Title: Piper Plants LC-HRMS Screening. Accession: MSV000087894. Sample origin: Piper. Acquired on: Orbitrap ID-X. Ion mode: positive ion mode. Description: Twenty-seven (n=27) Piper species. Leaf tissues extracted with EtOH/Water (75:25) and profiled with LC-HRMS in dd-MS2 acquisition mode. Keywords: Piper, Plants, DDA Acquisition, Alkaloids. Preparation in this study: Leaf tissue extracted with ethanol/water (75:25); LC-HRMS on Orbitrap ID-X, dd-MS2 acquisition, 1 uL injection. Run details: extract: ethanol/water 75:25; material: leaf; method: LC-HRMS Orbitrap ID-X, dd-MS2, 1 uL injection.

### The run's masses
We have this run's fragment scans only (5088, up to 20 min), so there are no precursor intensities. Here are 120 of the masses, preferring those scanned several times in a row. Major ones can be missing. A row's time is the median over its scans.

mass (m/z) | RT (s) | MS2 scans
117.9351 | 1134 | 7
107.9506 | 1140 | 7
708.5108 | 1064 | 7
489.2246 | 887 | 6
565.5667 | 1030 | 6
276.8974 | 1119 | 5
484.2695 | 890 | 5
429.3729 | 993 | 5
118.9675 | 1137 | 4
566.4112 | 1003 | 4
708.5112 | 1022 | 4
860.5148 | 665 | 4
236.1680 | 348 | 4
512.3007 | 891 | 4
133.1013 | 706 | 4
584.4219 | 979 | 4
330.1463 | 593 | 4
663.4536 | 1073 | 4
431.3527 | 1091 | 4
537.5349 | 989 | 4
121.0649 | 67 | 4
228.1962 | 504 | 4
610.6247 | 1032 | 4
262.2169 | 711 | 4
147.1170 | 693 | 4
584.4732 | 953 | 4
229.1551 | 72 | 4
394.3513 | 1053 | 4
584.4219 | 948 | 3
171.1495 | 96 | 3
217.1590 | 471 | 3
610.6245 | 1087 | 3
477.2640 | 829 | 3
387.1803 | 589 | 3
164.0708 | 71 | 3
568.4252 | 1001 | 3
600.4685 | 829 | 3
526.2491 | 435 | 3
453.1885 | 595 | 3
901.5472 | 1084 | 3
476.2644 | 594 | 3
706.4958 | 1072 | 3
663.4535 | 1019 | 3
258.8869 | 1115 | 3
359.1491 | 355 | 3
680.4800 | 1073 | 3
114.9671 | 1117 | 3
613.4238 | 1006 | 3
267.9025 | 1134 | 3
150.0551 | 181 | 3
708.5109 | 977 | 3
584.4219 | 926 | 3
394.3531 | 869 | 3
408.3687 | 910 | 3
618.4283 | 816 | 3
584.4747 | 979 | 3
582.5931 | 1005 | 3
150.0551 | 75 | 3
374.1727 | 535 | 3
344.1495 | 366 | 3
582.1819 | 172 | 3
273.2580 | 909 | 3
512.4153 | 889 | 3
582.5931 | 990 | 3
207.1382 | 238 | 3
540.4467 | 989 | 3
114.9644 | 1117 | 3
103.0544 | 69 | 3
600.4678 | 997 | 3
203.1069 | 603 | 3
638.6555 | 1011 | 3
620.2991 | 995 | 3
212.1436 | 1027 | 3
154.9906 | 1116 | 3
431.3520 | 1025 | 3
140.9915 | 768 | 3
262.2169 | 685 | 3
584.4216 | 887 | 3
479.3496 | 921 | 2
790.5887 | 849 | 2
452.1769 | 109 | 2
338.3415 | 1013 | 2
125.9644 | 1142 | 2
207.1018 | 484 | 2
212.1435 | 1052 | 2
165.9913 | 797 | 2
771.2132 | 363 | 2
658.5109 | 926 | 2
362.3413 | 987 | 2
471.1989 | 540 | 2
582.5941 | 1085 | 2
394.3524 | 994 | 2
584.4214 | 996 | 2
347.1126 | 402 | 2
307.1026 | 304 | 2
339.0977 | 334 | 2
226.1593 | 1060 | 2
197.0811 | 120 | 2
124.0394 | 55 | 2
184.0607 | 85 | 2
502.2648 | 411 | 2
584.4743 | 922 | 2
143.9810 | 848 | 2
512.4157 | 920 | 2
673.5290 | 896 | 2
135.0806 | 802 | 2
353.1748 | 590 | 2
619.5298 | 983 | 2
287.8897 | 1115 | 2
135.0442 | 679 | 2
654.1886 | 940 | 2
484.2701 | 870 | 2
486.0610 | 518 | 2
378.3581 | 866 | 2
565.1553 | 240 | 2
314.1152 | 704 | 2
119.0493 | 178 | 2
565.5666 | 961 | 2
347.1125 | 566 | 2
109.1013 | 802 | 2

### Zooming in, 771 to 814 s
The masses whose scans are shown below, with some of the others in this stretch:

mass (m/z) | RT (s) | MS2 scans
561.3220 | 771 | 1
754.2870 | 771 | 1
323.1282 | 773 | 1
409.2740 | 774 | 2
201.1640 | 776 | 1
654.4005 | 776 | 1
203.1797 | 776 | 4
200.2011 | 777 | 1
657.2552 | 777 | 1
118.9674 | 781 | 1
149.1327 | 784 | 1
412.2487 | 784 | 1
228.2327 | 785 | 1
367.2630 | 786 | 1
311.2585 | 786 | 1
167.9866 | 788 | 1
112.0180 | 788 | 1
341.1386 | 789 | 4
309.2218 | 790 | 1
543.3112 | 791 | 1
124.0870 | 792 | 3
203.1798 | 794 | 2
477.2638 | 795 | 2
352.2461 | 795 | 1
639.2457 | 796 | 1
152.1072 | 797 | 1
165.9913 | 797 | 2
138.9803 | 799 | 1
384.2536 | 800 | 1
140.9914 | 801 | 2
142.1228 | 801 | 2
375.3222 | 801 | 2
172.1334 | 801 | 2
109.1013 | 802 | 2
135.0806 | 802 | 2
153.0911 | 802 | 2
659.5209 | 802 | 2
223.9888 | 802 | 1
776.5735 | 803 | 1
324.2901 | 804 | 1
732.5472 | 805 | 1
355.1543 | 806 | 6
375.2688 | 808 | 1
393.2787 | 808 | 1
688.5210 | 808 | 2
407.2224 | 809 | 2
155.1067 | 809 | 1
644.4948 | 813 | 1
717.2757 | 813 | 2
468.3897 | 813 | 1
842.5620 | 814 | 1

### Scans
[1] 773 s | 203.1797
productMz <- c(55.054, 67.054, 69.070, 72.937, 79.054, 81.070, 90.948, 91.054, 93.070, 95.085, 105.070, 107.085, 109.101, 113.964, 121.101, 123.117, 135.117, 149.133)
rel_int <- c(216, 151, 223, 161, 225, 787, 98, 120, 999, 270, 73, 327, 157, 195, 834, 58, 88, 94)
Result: The ion is C15H23+.
Peak formulas, by exact mass:
149.133: C11H17+ (C4H6 lost)
135.117: C10H15+ (C5H8 lost)
123.117: C9H15+ (C6H8 lost)
121.101: C9H13+ (C6H10 lost)
109.101: C8H13+ (C7H10 lost)
107.085: C8H11+ (C7H12 lost)
105.070: C8H9+ (C7H14 lost)
95.085: C7H11+
93.070: C7H9+
91.054: C7H7+
81.070: C6H9+
79.054: C6H7+
69.070: C5H9+
67.054: C5H7+
55.054: C4H7+

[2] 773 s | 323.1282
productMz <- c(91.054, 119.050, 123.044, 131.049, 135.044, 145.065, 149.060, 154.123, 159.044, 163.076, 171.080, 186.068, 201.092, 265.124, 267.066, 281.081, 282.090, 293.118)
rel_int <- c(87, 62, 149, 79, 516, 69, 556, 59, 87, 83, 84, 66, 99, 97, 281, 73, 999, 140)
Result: The ion is C20H19O4+. This ion alone may not settle the call.
Peak formulas, by exact mass:
293.118: C19H17O3+ (CH2O lost)
281.081: C17H13O4+ (C3H6 lost)
267.066: C16H11O4+ (C4H8 lost)
201.092: C13H13O2+
171.080: C12H11O+
163.076: C10H11O2+
159.044: C10H7O2+
149.060: C9H9O2+
145.065: C10H9O+
135.044: C8H7O2+
131.049: C9H7O+
123.044: C7H7O2+
119.050: C8H7O+
91.054: C7H7+

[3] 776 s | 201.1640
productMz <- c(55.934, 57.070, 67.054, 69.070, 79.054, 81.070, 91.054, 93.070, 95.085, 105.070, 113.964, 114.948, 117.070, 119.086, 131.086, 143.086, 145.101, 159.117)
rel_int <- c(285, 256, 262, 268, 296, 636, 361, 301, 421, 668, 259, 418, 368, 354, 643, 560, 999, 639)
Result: The ion is C15H21+.
Peak formulas, by exact mass:
159.117: C12H15+ (C3H6 lost)
145.101: C11H13+ (C4H8 lost)
143.086: C11H11+ (C4H10 lost)
131.086: C10H11+ (C5H10 lost)
119.086: C9H11+ (C6H10 lost)
117.070: C9H9+ (C6H12 lost)
105.070: C8H9+ (C7H12 lost)
95.085: C7H11+
93.070: C7H9+
91.054: C7H7+
81.070: C6H9+
79.054: C6H7+
69.070: C5H9+
67.054: C5H7+
57.070: C4H9+

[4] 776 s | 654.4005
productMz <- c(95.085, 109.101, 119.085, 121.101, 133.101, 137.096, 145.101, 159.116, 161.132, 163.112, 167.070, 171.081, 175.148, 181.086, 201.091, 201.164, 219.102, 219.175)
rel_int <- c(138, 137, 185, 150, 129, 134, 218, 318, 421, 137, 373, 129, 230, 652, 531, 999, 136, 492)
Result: Tentative composition C38H56NO8+.
Peak formulas, by exact mass:
219.175: C15H23O+
219.102: C13H15O3+
201.164: C15H21+
201.091: C13H13O2+
181.086: C10H13O3+
175.148: C13H19+
171.081: C12H11O+
167.070: C9H11O3+
163.112: C11H15O+
161.132: C12H17+
159.116: C12H15+
145.101: C11H13+
137.096: C9H13O+
133.101: C10H13+
121.101: C9H13+
119.085: C9H11+
109.101: C8H13+
95.085: C7H11+

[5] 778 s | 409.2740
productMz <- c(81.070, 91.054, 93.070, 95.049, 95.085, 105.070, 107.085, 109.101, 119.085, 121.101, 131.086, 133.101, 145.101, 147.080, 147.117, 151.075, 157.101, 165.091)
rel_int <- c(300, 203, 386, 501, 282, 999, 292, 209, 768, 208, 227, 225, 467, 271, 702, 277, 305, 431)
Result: Ion C27H37O3+, likely [M+H]+ of C27H36O3; structure open. Class: Prenol lipids.
Ranked candidates for C27H36O3 [M+H]+:
Apo-10'-violaxanthal, CC(C=CC=O)=CC=CC=C(C)C=CC=C(C)C=CC12OC1(C)CC(O)CC2(C)C: 0.23
CC(C=CC=O)=CC=CC=C(C)C=CC=C(C)C1C=C2C(C)(C)CC(O)CC2(C)O1 (in silico): 0.05
CC(=O)CCCC(C)(C)C(=O)C=CC(C)=CC=CC(C)=CC=CC=C(C)C=CC=O: 0.03
none of these: 0.69
Peak formulas, by exact mass:
165.091: C10H13O2+
157.101: C12H13+
151.075: C9H11O2+
147.117: C11H15+
147.080: C10H11O+
145.101: C11H13+
133.101: C10H13+
131.086: C10H11+
121.101: C9H13+
119.085: C9H11+
109.101: C8H13+
107.085: C8H11+
105.070: C8H9+
95.085: C7H11+
95.049: C6H7O+
93.070: C7H9+
91.054: C7H7+
81.070: C6H9+

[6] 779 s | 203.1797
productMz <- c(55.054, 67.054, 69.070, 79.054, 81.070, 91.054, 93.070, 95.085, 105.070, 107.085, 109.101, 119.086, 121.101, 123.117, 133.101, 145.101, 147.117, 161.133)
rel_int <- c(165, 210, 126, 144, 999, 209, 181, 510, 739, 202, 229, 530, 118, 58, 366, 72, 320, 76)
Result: The ion is C15H23+.
Peak formulas, by exact mass:
161.133: C12H17+ (C3H6 lost)
147.117: C11H15+ (C4H8 lost)
145.101: C11H13+ (C4H10 lost)
133.101: C10H13+ (C5H10 lost)
123.117: C9H15+ (C6H8 lost)
121.101: C9H13+ (C6H10 lost)
119.086: C9H11+ (C6H12 lost)
109.101: C8H13+ (C7H10 lost)
107.085: C8H11+ (C7H12 lost)
105.070: C8H9+ (C7H14 lost)
95.085: C7H11+
93.070: C7H9+
91.054: C7H7+
81.070: C6H9+
79.054: C6H7+
69.070: C5H9+
67.054: C5H7+
55.054: C4H7+

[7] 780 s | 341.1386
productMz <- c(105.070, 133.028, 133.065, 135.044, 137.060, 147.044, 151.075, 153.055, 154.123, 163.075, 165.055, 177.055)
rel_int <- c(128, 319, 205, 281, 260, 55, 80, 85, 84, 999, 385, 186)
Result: The ion is C20H21O5+.
Peak formulas, by exact mass:
177.055: C10H9O3+
165.055: C9H9O3+
163.075: C10H11O2+
153.055: C8H9O3+
151.075: C9H11O2+
147.044: C9H7O2+
137.060: C8H9O2+
135.044: C8H7O2+
133.065: C9H9O+
133.028: C8H5O2+
105.070: C8H9+

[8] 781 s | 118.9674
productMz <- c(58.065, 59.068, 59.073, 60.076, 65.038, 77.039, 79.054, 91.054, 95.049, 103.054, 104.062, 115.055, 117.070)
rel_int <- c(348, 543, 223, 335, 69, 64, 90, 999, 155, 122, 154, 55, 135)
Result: Formula: undetermined. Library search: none.

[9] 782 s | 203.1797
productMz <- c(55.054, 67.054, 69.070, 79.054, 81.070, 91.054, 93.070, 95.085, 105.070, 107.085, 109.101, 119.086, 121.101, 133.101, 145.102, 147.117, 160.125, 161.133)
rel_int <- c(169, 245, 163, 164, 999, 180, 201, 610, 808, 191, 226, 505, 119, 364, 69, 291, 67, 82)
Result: The ion is C15H23+.
Peak formulas, by exact mass:
161.133: C12H17+ (C3H6 lost)
147.117: C11H15+ (C4H8 lost)
145.102: C11H13+ (C4H10 lost)
133.101: C10H13+ (C5H10 lost)
121.101: C9H13+ (C6H10 lost)
119.086: C9H11+ (C6H12 lost)
109.101: C8H13+ (C7H10 lost)
107.085: C8H11+ (C7H12 lost)
105.070: C8H9+ (C7H14 lost)
95.085: C7H11+
93.070: C7H9+
91.054: C7H7+
81.070: C6H9+
79.054: C6H7+
69.070: C5H9+
67.054: C5H7+
55.054: C4H7+

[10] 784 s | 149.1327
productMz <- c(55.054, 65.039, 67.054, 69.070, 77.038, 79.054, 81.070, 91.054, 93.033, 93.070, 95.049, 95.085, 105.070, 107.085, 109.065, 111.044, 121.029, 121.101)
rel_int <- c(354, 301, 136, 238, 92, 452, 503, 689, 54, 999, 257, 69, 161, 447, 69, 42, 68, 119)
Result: The ion is C11H17+.
Peak formulas, by exact mass:
121.101: C9H13+ (C2H4 lost)
107.085: C8H11+ (C3H6 lost)
105.070: C8H9+ (C3H8 lost)
95.085: C7H11+ (C4H6 lost)
93.070: C7H9+ (C4H8 lost)
91.054: C7H7+ (C4H10 lost)
81.070: C6H9+ (C5H8 lost)
79.054: C6H7+ (C5H10 lost)
77.038: C6H5+ (C5H12 lost)
69.070: C5H9+ (C6H8 lost)
67.054: C5H7+ (C6H10 lost)
65.039: C5H5+ (C6H12 lost)
55.054: C4H7+ (C7H10 lost)

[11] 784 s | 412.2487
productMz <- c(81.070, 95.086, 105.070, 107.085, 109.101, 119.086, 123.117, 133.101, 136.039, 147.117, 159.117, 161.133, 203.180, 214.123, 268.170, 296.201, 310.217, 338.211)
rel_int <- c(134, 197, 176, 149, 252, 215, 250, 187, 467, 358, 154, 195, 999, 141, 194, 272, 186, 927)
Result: Tentative composition C25H34NO4+.
Peak formulas, by exact mass:
338.211: C22H28NO2+ (C3H6O2 lost)
310.217: C21H28NO+
296.201: C20H26NO+
268.170: C18H22NO+
214.123: C14H16NO+
203.180: C15H23+
161.133: C12H17+
159.117: C12H15+
147.117: C11H15+
136.039: C7H6NO2+
133.101: C10H13+
123.117: C9H15+
119.086: C9H11+
109.101: C8H13+
107.085: C8H11+
105.070: C8H9+
95.086: C7H11+
81.070: C6H9+

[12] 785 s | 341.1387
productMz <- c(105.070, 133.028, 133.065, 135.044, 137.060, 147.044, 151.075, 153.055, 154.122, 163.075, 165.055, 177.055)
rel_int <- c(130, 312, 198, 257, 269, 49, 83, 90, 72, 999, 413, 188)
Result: The ion is C20H21O5+.
Peak formulas, by exact mass:
177.055: C10H9O3+
165.055: C9H9O3+
163.075: C10H11O2+
153.055: C8H9O3+
151.075: C9H11O2+
147.044: C9H7O2+
137.060: C8H9O2+
135.044: C8H7O2+
133.065: C9H9O+
133.028: C8H5O2+
105.070: C8H9+

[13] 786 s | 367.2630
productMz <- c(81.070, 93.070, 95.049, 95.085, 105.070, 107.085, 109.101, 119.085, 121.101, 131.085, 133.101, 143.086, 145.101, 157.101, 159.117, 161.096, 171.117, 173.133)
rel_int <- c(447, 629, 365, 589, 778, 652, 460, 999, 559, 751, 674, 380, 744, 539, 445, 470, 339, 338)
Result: The ion is C25H35O2+.
Ranked candidates:
CC(C=O)=CC=CC=C(C)C=CC=C(C)C=CC1C(C)=CC(O)CC1(C)C as [M+H]+: 0.19
CC(C=O)=CC=CC=C(C)C=CC=C(C)C=CC1(O)C(C)(C)CCCC1(C)O as [M+H-H2O]+: 0.08
none of these: 0.73
Peak formulas, by exact mass:
173.133: C13H17+
171.117: C13H15+
161.096: C11H13O+
159.117: C12H15+
157.101: C12H13+
145.101: C11H13+
143.086: C11H11+
133.101: C10H13+
131.085: C10H11+
121.101: C9H13+
119.085: C9H11+
109.101: C8H13+
107.085: C8H11+
105.070: C8H9+
95.085: C7H11+
95.049: C6H7O+
93.070: C7H9+
81.070: C6H9+

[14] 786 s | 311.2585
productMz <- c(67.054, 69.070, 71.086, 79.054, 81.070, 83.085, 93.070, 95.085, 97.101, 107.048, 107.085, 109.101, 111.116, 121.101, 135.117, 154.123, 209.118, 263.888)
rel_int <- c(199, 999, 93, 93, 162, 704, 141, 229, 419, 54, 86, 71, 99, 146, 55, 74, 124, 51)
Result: The ion is C19H35O3+.
Peak formulas, by exact mass:
135.117: C10H15+
121.101: C9H13+
111.116: C8H15+
109.101: C8H13+
107.085: C8H11+
107.048: C7H7O+
97.101: C7H13+
95.085: C7H11+
93.070: C7H9+
83.085: C6H11+
81.070: C6H9+
79.054: C6H7+
71.086: C5H11+
69.070: C5H9+
67.054: C5H7+

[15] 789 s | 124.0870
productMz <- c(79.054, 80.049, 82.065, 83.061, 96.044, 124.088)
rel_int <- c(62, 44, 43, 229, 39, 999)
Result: The ion is C6H10N3+.
Peak formulas, by exact mass:
124.088: C6H10N3+ precursor
83.061: C4H7N2+ (C2H3N lost)
82.065: C5H8N+ (CH2N2 lost)
80.049: C5H6N+ (CH4N2 lost)

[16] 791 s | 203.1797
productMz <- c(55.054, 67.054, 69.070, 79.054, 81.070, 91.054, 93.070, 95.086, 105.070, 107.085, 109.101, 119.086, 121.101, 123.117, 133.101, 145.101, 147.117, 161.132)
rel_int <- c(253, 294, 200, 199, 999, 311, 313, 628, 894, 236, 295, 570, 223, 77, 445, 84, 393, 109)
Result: The ion is C15H23+.
Peak formulas, by exact mass:
161.132: C12H17+ (C3H6 lost)
147.117: C11H15+ (C4H8 lost)
145.101: C11H13+ (C4H10 lost)
133.101: C10H13+ (C5H10 lost)
123.117: C9H15+ (C6H8 lost)
121.101: C9H13+ (C6H10 lost)
119.086: C9H11+ (C6H12 lost)
109.101: C8H13+ (C7H10 lost)
107.085: C8H11+ (C7H12 lost)
105.070: C8H9+ (C7H14 lost)
95.086: C7H11+
93.070: C7H9+
91.054: C7H7+
81.070: C6H9+
79.054: C6H7+
69.070: C5H9+
67.054: C5H7+
55.054: C4H7+

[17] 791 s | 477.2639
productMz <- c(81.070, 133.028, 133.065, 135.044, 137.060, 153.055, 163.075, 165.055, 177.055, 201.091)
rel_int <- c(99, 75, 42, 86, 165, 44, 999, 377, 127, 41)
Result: Tentative composition C30H37O5+.
Peak formulas, by exact mass:
201.091: C13H13O2+
177.055: C10H9O3+
165.055: C9H9O3+
163.075: C10H11O2+
153.055: C8H9O3+
137.060: C8H9O2+
135.044: C8H7O2+
133.065: C9H9O+
133.028: C8H5O2+
81.070: C6H9+

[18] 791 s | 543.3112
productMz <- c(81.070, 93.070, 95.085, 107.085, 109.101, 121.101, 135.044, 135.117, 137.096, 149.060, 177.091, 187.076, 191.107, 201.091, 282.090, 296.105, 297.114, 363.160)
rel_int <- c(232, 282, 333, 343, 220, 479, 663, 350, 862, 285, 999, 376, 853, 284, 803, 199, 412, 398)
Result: Small ions: 137.096 C9H13O+, 135.117 C10H15+, 121.101 C9H13+, 109.101 C8H13+, 107.085 C8H11+, 95.085 C7H11+, 93.070 C7H9+, 81.070 C6H9+. Formula: undetermined. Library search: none.

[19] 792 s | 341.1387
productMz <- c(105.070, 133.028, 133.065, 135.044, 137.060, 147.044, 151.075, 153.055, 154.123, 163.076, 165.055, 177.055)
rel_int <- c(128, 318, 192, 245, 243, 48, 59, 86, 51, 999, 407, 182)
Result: The ion is C20H21O5+.
Peak formulas, by exact mass:
177.055: C10H9O3+
165.055: C9H9O3+
163.076: C10H11O2+
153.055: C8H9O3+
151.075: C9H11O2+
147.044: C9H7O2+
137.060: C8H9O2+
135.044: C8H7O2+
133.065: C9H9O+
133.028: C8H5O2+
105.070: C8H9+

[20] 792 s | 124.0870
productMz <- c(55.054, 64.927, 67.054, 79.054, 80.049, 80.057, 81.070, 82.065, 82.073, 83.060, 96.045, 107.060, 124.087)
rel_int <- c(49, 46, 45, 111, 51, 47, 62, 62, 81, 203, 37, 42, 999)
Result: The ion is C6H10N3+.
Peak formulas, by exact mass:
124.087: C6H10N3+ precursor
107.060: C6H7N2+ (NH3 lost)
83.060: C4H7N2+ (C2H3N lost)
82.065: C5H8N+ (CH2N2 lost)
80.049: C5H6N+ (CH4N2 lost)
67.054: C5H7+ (CH3N3 lost)
55.054: C4H7+ (C2H3N3 lost)

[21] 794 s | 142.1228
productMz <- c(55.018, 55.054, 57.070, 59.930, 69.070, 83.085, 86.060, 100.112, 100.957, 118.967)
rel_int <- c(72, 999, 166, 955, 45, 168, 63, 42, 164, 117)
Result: The ion is C8H16NO+.
Peak formulas, by exact mass:
100.112: C6H14N+ (C2H2O lost)
86.060: C4H8NO+ (C4H8 lost)
83.085: C6H11+ (C2H5NO lost)
69.070: C5H9+ (C3H7NO lost)
57.070: C4H9+ (C4H7NO lost)
55.054: C4H7+ (C4H9NO lost)
55.018: C3H3O+ (C5H13N lost)

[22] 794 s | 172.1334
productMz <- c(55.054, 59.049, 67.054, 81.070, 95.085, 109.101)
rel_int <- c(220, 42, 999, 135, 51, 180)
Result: The ion is C9H18NO2+.
Peak formulas, by exact mass:
109.101: C8H13+ (CH5NO2 lost)
95.085: C7H11+ (C2H7NO2 lost)
81.070: C6H9+ (C3H9NO2 lost)
67.054: C5H7+
59.049: C3H7O+
55.054: C4H7+

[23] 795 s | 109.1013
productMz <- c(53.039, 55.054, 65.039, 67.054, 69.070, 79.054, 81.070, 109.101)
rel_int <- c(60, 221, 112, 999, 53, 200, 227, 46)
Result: The ion is C8H13+.
Peak formulas, by exact mass:
109.101: C8H13+ precursor
81.070: C6H9+ (C2H4 lost)
79.054: C6H7+ (C2H6 lost)
69.070: C5H9+ (C3H4 lost)
67.054: C5H7+ (C3H6 lost)
65.039: C5H5+ (C3H8 lost)
55.054: C4H7+ (C4H6 lost)
53.039: C4H5+ (C4H8 lost)

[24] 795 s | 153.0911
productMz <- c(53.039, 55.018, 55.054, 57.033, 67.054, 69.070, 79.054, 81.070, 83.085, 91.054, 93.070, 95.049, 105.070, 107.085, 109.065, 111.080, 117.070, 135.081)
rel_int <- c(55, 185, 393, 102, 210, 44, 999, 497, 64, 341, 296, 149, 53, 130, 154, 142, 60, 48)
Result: Ion C9H13O2+, likely [M+H]+ of C9H12O2; structure open.
Peak formulas, by exact mass:
135.081: C9H11O+ (H2O lost)
117.070: C9H9+ (2 H2O lost)
111.080: C7H11O+ (C2H2O lost)
109.065: C7H9O+ (C2H4O lost)
107.085: C8H11+ (CH2O2 lost)
105.070: C8H9+ (CH4O2 lost)
95.049: C6H7O+ (C3H6O lost)
93.070: C7H9+ (C2H4O2 lost)
91.054: C7H7+ (C2H6O2 lost)
83.085: C6H11+ (C3H2O2 lost)
81.070: C6H9+ (C3H4O2 lost)
79.054: C6H7+ (C3H6O2 lost)
69.070: C5H9+ (C4H4O2 lost)
67.054: C5H7+ (C4H6O2 lost)
57.033: C3H5O+ (C6H8O lost)
55.054: C4H7+ (C5H6O2 lost)
55.018: C3H3O+ (C6H10O lost)
53.039: C4H5+

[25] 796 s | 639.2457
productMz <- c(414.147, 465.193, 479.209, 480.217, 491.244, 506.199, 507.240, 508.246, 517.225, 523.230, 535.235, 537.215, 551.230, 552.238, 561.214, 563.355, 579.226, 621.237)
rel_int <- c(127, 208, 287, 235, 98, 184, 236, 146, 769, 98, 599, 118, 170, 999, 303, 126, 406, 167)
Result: Ion C35H35N4O8+, likely [M+H]+ of C35H34N4O8; structure open.
Peak formulas, by exact mass:
561.214: C33H29N4O5+ (C2H6O3 lost)
552.238: C34H34NO6+ (CHN3O2 lost)
537.215: C33H31NO6+•
507.240: C31H31N4O3+
480.217: C31H30NO4+
479.209: C31H29NO4+•
465.193: C30H27NO4+•

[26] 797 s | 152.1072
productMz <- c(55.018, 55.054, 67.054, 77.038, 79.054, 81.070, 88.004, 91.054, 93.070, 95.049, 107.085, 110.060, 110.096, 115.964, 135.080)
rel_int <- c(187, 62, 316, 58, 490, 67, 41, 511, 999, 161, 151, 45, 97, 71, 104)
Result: The ion is C9H14NO+.
Peak formulas, by exact mass:
135.080: C9H11O+ (NH3 lost)
110.096: C7H12N+ (C2H2O lost)
110.060: C6H8NO+ (C3H6 lost)
107.085: C8H11+ (CH3NO lost)
95.049: C6H7O+ (C3H7N lost)
93.070: C7H9+ (C2H5NO lost)
91.054: C7H7+ (C2H7NO lost)
81.070: C6H9+ (C3H5NO lost)
79.054: C6H7+ (C3H7NO lost)
77.038: C6H5+ (C3H9NO lost)
67.054: C5H7+ (C4H7NO lost)
55.054: C4H7+ (C5H7NO lost)
55.018: C3H3O+ (C6H11N lost)

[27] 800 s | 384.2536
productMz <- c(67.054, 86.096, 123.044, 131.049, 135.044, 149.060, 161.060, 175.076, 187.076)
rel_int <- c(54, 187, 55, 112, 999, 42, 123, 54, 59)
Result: guineensine, C24H33NO3, [M+H]+, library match (level 2). SMILES CC(C)CNC(=O)C=CC=CCCCCCCC=Cc1ccc2c(c1)OCO2 The spectrum does not place double bonds or branches.
Peak formulas, by exact mass:
187.076: C12H11O2+
175.076: C11H11O2+
161.060: C10H9O2+
149.060: C9H9O2+
135.044: C8H7O2+
131.049: C9H7O+
123.044: C7H7O2+
86.096: C5H12N+
67.054: C5H7+

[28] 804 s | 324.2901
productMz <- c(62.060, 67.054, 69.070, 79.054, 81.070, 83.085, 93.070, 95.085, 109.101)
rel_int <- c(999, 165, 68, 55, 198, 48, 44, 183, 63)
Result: Lipid NAE 18:2 (C20H37NO2, [M+H]+); chains and positions are not fixed.
Peak formulas, by exact mass:
109.101: C8H13+
95.085: C7H11+
93.070: C7H9+
83.085: C6H11+
81.070: C6H9+
79.054: C6H7+
69.070: C5H9+
67.054: C5H7+
62.060: C2H8NO+

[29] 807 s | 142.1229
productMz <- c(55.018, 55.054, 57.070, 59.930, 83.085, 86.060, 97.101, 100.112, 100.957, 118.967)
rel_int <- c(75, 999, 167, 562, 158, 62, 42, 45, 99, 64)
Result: The ion is C8H16NO+.
Peak formulas, by exact mass:
100.112: C6H14N+ (C2H2O lost)
97.101: C7H13+ (CH3NO lost)
86.060: C4H8NO+ (C4H8 lost)
83.085: C6H11+ (C2H5NO lost)
57.070: C4H9+ (C4H7NO lost)
55.054: C4H7+ (C4H9NO lost)
55.018: C3H3O+ (C5H13N lost)

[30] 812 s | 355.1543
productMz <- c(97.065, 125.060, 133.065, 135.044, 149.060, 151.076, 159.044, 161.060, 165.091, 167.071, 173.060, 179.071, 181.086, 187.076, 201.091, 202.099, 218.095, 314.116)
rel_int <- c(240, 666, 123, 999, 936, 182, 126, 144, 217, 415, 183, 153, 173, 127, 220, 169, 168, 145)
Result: Ion C21H23O5+, likely [M+H]+ of C21H22O5; structure open.
Peak formulas, by exact mass:
202.099: C13H14O2+•
201.091: C13H13O2+
187.076: C12H11O2+
181.086: C10H13O3+
179.071: C10H11O3+
173.060: C11H9O2+
167.071: C9H11O3+
165.091: C10H13O2+
161.060: C10H9O2+
159.044: C10H7O2+
151.076: C9H11O2+
149.060: C9H9O2+
135.044: C8H7O2+
133.065: C9H9O+
125.060: C7H9O2+
97.065: C6H9O+

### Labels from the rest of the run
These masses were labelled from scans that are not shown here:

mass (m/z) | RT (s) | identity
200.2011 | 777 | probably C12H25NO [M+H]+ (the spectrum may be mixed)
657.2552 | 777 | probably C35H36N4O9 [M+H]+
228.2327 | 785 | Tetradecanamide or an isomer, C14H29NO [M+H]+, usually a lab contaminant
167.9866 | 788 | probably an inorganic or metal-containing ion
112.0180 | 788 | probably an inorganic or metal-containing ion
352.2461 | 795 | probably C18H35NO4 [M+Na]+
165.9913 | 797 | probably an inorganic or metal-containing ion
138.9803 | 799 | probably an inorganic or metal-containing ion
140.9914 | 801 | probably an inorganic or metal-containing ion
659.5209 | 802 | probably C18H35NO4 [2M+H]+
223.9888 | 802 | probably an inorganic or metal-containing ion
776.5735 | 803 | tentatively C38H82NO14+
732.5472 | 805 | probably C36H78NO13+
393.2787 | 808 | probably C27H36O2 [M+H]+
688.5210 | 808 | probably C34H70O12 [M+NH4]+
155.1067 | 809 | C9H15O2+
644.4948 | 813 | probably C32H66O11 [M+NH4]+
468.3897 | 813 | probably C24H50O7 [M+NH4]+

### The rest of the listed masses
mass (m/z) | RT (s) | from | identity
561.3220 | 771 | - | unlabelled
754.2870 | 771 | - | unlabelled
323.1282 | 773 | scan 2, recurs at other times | probably C20H19O4+ (perhaps background, or a peak's tail)
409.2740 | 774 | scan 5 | probably C27H36O3 [M+H]+
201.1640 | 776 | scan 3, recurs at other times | C15H21+ (perhaps background, or a peak's tail)
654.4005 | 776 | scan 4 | tentatively C38H56NO8+
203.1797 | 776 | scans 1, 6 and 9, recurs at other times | C15H23+ (perhaps background, or a peak's tail)
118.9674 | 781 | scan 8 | unlabelled
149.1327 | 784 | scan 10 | C11H17+
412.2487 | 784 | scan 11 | tentatively C25H34NO4+
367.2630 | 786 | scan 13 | C25H35O2+
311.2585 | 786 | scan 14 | C19H35O3+
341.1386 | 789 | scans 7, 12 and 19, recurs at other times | C20H21O5+ (perhaps background, or a peak's tail)
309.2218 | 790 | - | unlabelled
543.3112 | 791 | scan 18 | unlabelled
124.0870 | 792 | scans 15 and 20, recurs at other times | C6H10N3+ (perhaps background, or a peak's tail)
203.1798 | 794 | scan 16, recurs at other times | C15H23+ (perhaps background, or a peak's tail)
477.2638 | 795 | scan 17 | tentatively C30H37O5+
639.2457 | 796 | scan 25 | probably C35H34N4O8 [M+H]+
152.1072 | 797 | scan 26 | C9H14NO+
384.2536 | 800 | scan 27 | putatively guineensine or an isomer, C24H33NO3 [M+H]+
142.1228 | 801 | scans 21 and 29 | C8H16NO+
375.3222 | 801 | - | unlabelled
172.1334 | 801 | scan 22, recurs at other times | C9H18NO2+ (perhaps background, or a peak's tail)
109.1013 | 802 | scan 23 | C8H13+
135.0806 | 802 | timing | probably [M+H-H2O]+ of the molecule that gives 153.0911 (C9H12O2)
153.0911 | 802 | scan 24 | probably C9H12O2 [M+H]+
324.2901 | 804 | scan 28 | NAE 18:2, C20H37NO2 [M+H]+
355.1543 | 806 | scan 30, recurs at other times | probably C21H22O5 [M+H]+ (perhaps background, or a peak's tail)
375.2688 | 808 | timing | probably [M+H-H2O]+ of the molecule that gives 393.2787 (C27H36O2)
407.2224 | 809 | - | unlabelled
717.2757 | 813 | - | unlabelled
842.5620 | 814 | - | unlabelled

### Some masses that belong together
- At 802 s, 2 masses probably come from one molecule, C9H12O2: 153.0911 [M+H]+ and 135.0806 [M+H-H2O]+.
- At 808 s, 2 masses probably come from one molecule, C27H36O2: 393.2787 [M+H]+ and 375.2688 [M+H-H2O]+.